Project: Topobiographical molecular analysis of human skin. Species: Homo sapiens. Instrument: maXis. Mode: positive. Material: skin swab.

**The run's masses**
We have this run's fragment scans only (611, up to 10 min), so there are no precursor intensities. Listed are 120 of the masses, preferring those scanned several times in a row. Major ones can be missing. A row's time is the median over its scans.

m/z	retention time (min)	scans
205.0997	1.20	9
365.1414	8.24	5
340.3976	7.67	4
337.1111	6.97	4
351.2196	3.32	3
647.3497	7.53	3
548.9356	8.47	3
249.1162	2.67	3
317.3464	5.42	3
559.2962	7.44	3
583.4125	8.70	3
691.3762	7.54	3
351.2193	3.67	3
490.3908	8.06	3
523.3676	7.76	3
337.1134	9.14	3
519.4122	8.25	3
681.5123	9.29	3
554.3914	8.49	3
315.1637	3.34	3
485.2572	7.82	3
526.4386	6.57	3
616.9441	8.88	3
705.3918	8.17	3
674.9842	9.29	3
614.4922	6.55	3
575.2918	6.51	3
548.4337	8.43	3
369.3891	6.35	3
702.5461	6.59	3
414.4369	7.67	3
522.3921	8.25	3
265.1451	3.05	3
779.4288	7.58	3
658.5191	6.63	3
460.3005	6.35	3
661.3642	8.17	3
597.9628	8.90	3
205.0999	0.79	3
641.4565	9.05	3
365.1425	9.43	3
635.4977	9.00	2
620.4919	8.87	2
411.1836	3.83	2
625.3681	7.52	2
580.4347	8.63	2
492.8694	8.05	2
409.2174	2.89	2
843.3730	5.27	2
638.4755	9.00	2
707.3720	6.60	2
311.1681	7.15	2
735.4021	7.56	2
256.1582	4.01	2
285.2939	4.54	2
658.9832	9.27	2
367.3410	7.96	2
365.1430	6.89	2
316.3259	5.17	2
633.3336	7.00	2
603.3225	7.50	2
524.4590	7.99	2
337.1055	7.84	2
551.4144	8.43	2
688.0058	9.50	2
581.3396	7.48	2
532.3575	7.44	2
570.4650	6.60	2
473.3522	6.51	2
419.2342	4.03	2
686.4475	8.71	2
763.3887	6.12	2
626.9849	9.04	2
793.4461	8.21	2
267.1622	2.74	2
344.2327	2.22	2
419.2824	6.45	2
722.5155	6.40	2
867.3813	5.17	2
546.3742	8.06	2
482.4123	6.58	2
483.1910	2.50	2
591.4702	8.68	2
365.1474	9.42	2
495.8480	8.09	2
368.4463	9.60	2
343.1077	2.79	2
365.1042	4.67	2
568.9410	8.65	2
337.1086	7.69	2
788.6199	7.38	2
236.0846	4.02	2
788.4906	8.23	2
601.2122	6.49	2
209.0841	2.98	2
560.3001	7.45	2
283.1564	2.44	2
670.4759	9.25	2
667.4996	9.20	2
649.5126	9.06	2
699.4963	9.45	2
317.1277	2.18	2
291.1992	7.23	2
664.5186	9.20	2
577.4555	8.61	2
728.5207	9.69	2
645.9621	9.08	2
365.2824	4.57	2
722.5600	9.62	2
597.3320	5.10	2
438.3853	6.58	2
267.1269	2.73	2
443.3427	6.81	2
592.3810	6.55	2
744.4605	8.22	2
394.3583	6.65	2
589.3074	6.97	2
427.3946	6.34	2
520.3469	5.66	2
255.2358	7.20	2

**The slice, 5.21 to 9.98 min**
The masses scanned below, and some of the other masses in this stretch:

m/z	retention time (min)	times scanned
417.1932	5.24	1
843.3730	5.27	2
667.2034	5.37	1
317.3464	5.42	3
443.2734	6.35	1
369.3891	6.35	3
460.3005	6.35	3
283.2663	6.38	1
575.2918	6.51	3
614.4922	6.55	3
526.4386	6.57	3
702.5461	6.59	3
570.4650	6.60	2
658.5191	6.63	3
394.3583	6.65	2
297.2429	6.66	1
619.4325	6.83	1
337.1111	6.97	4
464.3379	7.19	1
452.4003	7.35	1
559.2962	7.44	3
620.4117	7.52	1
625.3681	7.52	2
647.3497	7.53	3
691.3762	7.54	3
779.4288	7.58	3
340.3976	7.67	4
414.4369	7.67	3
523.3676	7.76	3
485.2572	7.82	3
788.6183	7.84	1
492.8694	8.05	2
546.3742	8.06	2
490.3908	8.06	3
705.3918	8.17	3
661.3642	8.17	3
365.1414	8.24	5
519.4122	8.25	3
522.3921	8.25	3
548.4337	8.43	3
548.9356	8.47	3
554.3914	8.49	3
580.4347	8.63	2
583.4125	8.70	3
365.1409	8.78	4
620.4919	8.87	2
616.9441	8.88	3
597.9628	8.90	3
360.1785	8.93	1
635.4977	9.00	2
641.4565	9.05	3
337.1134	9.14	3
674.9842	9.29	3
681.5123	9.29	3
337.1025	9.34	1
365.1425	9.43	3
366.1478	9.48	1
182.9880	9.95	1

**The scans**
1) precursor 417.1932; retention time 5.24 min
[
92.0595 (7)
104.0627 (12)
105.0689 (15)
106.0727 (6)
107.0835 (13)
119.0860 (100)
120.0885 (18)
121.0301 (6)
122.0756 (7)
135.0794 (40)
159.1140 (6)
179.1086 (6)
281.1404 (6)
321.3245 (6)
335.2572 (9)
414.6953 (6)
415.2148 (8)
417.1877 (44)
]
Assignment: Best ion formula, uncertain: C23H29O7+. This scan alone may not settle the call. Estimated probability 0.79.
Annotated peaks:
- m/z 105.0689 C8H9+
- m/z 107.0835 C8H11+
- m/z 119.0860 C9H11+
- m/z 135.0794 C9H11O+
- m/z 417.1877 C23H29O7+ precursor

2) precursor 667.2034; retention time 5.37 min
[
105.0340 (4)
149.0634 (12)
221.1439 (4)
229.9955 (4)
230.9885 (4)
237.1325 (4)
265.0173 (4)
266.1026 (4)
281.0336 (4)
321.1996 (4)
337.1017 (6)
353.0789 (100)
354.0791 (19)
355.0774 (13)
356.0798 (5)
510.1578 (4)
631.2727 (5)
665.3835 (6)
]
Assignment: Best ion formula, uncertain: C32H36NaO14+. This scan alone may not settle the call. Estimated probability 0.74.
Annotated peaks:
- m/z 105.0340 C7H5O+

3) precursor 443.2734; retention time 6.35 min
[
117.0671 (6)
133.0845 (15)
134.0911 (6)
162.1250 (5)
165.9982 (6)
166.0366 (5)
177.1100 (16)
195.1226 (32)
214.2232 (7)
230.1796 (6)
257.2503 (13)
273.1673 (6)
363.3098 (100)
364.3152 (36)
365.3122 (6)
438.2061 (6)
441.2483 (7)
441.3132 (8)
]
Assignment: Tentatively CCCCCCCCCCCCOCCOCCOCCOCCOP(=O)(O)O or a related isomer (C20H43O8P, [M+H]+). This scan alone may not settle the call. Estimated probability 0.57.
Annotated peaks:
- m/z 133.0845 C6H13O3+
- m/z 177.1100 C8H17O4+
- m/z 195.1226 C8H19O5+
- m/z 363.3098 C20H43O5+ (HPO3 lost)

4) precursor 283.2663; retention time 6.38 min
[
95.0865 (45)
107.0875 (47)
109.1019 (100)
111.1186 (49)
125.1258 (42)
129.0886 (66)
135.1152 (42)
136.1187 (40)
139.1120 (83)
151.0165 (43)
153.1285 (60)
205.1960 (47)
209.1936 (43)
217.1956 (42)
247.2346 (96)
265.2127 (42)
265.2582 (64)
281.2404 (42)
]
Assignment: Best ion formula, uncertain: C18H35O2+. Some main peaks are unassigned, so the spectrum may be mixed.

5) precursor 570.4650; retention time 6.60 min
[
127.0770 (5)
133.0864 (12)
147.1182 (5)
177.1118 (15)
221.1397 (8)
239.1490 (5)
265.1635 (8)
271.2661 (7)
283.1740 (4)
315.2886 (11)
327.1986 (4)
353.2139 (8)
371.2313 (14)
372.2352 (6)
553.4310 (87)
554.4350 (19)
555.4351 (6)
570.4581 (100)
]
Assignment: Best ion formula, uncertain: C29H64NO9+. Estimated probability 0.62.
Annotated peaks:
- m/z 133.0864 C6H13O3+
- m/z 177.1118 C8H17O4+
- m/z 239.1490 C10H23O6+
- m/z 265.1635 C12H25O6+
- m/z 283.1740 C12H27O7+
- m/z 327.1986 C14H31O8+
- m/z 553.4310 C29H61O9+ (NH3 lost)
Candidates for C29H60O9 [M+NH4]+, with the chance of each:
- CCCCCCCCCCCCCOCCOCCOCCOCCOCCOCCOCCOCCO: 0.28
- CC(C)CCCCCCCCCCOCCOCCOCCOCCOCCOCCOCCOCCO: 0.04
- not listed: 0.68

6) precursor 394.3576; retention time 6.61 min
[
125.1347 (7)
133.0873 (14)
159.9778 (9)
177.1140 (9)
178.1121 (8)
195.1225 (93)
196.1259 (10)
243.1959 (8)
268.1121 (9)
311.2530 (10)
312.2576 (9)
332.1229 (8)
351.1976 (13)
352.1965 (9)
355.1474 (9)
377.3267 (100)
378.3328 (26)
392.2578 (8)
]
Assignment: C21H48NO5+; most likely C21H44O5 as [M+NH4]+. No structure assigned. Estimated probability 0.73.
Annotated peaks:
- m/z 195.1225 C8H19O5+
- m/z 377.3267 C21H45O5+ (NH3 lost)
Candidates for C21H44O5 [M+NH4]+, with the chance of each:
- 2-[2-[2-(2-tridecoxyethoxy)ethoxy]ethoxy]ethanol, CCCCCCCCCCCCCOCCOCCOCCOCCO: 0.10
- not listed: 0.90

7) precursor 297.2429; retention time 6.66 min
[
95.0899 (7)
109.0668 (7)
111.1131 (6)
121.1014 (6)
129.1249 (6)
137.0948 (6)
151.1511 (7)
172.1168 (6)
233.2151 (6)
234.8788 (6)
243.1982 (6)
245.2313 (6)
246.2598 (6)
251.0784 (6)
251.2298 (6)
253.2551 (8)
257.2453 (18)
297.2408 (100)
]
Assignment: Best ion formula, uncertain: C18H33O3+.

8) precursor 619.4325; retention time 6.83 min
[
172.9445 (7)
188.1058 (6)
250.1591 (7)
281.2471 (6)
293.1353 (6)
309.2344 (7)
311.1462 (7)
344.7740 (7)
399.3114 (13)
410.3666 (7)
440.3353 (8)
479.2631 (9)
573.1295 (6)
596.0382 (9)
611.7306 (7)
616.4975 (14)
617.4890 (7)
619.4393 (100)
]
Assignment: Composition C31H64NaO10+; not identified further. This ion alone may not settle the call.

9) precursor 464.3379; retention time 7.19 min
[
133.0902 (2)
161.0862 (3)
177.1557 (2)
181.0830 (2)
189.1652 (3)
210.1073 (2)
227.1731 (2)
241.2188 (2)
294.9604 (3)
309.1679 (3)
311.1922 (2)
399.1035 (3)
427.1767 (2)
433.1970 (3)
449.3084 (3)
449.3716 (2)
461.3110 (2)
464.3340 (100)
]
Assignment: Best ion formula, uncertain: C25H47NNaO5+. This ion alone may not settle the call.

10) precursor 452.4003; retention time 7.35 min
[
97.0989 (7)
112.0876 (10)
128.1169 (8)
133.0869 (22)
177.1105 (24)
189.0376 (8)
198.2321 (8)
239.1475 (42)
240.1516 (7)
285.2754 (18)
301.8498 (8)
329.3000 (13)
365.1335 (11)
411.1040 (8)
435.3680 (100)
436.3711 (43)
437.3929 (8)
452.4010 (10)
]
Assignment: Tentatively CCCCCCCCCCCCCCOCCOCCOCCOCCOCCO or a related isomer (C24H50O6, [M+NH4]+). Estimated probability 0.53. Class: Organooxygen compounds.
Annotated peaks:
- m/z 97.0989 C7H13+
- m/z 239.1475 C10H23O6+
- m/z 435.3680 C24H51O6+ (NH3 lost)

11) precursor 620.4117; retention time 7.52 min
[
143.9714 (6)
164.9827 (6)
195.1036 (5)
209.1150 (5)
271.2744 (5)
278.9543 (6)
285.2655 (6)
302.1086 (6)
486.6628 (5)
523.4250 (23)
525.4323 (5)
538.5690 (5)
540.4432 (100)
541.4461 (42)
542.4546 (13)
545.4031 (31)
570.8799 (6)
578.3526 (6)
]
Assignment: Best ion formula, uncertain: C30H63KNO9+. This ion alone may not settle the call.

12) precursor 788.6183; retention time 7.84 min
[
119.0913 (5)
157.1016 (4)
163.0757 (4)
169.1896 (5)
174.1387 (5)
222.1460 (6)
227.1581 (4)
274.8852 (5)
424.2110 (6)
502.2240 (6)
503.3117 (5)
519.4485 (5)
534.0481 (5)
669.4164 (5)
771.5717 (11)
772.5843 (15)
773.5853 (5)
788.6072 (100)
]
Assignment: Best ion formula, uncertain: C44H87NO8P+. This scan alone may not settle the call.

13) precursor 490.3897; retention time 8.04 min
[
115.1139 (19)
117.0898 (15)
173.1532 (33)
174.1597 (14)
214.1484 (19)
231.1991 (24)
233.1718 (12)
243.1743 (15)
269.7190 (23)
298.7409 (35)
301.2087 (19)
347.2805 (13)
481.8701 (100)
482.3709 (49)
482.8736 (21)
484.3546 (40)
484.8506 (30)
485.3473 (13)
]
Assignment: Best ion formula, uncertain: C30H52NO4+. This scan alone may not settle the call. Some main peaks are unassigned, so the spectrum may be mixed.

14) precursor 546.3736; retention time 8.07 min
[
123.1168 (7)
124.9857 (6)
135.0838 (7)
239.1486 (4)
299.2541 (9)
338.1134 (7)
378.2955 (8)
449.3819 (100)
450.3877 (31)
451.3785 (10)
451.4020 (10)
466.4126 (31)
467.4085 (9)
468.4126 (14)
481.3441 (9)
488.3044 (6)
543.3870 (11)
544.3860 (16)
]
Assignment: Tentatively CCCCCCCCCCCCCCCOCCOCCOCCOCCOCCOS(=O)(=O)O or a related isomer (C25H52O9S, [M+NH4]+).

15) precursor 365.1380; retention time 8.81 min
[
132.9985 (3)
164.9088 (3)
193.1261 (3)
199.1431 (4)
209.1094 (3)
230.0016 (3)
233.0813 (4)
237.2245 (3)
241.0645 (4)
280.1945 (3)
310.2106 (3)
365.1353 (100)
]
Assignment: Best ion formula, uncertain: C20H22NaO5+. This scan alone may not settle the call.

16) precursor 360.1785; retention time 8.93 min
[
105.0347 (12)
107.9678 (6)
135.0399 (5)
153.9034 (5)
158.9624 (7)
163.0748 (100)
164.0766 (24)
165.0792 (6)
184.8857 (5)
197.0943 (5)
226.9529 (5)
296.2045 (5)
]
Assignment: [M+NH4]+ of C20H22O5; probably Di(propylene glycol) dibenzoate, CC(COCC(C)OC(=O)c1ccccc1)OC(=O)c1ccccc1 or a near isomer. Estimated probability 0.79. Class: Benzene and substituted derivatives.
Annotated peaks:
- m/z 105.0347 C7H5O+
- m/z 163.0748 C10H11O2+
- m/z 197.0943 C14H13O+
Candidates for C20H22O5 [M+NH4]+, with the chance of each:
- Di(propylene glycol) dibenzoate, CC(COCC(C)OC(=O)c1ccccc1)OC(=O)c1ccccc1: 0.33
- 2-(2-benzoyloxypropoxy)propyl benzoate, CC(COC(=O)c1ccccc1)OCC(C)OC(=O)c1ccccc1: 0.14
- 2-(1-benzoyloxypropan-2-yloxy)propyl benzoate, CC(COC(=O)c1ccccc1)OC(C)COC(=O)c1ccccc1: 0.06
- 3-(3-benzoyloxypropoxy)propyl benzoate, O=C(OCCCOCCCOC(=O)c1ccccc1)c1ccccc1: 0.04
- not listed: 0.43

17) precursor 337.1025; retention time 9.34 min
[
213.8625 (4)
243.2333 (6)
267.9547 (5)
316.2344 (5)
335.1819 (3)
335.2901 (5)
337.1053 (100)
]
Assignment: Best ion formula, uncertain: C18H18NaO5+. This ion alone may not settle the call.

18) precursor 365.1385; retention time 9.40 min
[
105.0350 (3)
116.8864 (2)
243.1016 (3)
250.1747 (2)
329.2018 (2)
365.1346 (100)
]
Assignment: Best ion formula, uncertain: C20H22NaO5+. This scan alone may not settle the call.

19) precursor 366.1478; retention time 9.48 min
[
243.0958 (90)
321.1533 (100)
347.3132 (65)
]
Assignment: Best ion formula, uncertain: C16H25NNaO7+. This ion alone may not settle the call. Estimated probability 0.69.
Annotated peaks:
- m/z 243.0958 C13H16NaO3+

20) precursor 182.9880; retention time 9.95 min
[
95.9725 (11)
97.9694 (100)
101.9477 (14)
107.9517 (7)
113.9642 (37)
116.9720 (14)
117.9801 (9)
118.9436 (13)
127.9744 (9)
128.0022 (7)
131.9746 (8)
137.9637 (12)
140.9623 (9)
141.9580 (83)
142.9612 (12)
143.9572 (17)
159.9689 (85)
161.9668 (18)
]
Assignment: Reads as inorganic or metal-containing ion. Estimated probability 0.80.

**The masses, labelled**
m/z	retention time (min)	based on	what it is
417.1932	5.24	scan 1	tentatively C23H29O7+
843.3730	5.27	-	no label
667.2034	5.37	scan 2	tentatively C32H36NaO14+
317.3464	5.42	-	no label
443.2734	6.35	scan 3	tentatively CCCCCCCCCCCCOCCOCCOCCOCCOP(=O)(O)O or an isomer, C20H43O8P [M+H]+, usually a lab contaminant
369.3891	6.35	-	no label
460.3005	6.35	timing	probably [M+NH4]+ of the molecule that gives 443.2734 (tentatively CCCCCCCCCCCCOCCOCCOCCOCCOP(=O)(O)O or an isomer), usually a lab contaminant
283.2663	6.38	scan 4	tentatively C18H35O2+ (the spectrum may be mixed)
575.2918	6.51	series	probably a PEG-type polymer or detergent, one of a series with steps of C2H4O
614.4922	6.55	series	probably a PEG-type polymer or detergent, one of a series with steps of C2H4O
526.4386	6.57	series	probably a PEG-type polymer or detergent, one of a series with steps of C2H4O
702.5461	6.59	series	probably a PEG-type polymer or detergent, one of a series with steps of C2H4O
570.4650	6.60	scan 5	tentatively C29H64NO9+, in a PEG-type series, so probably a contaminant
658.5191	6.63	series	probably a PEG-type polymer or detergent, one of a series with steps of C2H4O
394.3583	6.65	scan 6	probably C21H44O5 [M+NH4]+, in a PEG-type series, so probably a contaminant
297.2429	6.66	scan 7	tentatively C18H33O3+
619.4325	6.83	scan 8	probably C31H64NaO10+
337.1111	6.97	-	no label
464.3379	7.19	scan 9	tentatively C25H47NNaO5+
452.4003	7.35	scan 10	tentatively CCCCCCCCCCCCCCOCCOCCOCCOCCOCCO or an isomer, C24H50O6 [M+NH4]+, usually a lab contaminant
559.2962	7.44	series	probably a PEG-type polymer or detergent, one of a series with steps of C2H4O
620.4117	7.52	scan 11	tentatively C30H63KNO9+
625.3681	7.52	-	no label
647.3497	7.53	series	probably a PEG-type polymer or detergent, one of a series with steps of C2H4O
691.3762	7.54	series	probably a PEG-type polymer or detergent, one of a series with steps of C2H4O
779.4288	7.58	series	probably a PEG-type polymer or detergent, one of a series with steps of C2H4O
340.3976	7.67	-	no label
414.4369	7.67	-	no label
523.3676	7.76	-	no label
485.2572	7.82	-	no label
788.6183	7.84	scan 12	tentatively C44H87NO8P+
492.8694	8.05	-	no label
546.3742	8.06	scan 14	tentatively CCCCCCCCCCCCCCCOCCOCCOCCOCCOCCOS(=O)(=O)O or an isomer, C25H52O9S [M+NH4]+, usually a lab contaminant
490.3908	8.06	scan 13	tentatively C30H52NO4+ (the spectrum may be mixed)
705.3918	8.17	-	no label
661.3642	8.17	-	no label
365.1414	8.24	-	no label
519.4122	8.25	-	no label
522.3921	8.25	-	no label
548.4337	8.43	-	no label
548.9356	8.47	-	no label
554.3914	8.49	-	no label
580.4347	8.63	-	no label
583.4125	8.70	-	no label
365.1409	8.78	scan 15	tentatively C20H22NaO5+
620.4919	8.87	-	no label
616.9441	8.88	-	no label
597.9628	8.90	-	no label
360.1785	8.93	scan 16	likely Di(propylene glycol) dibenzoate or an isomer, C20H22O5 [M+NH4]+, usually a lab contaminant
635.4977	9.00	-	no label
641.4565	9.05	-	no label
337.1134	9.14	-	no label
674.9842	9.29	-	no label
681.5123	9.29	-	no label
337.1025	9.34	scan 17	tentatively C18H18NaO5+
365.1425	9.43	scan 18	tentatively C20H22NaO5+
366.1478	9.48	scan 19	tentatively C16H25NNaO7+
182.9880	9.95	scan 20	probably an inorganic or metal-containing ion

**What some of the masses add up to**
- At 6.35 min, 2 masses probably come from one molecule, tentatively CCCCCCCCCCCCOCCOCCOCCOCCOP(=O)(O)O or an isomer (C20H43O8P), usually a lab contaminant: 443.2734 [M+H]+ and 460.3005 [M+NH4]+.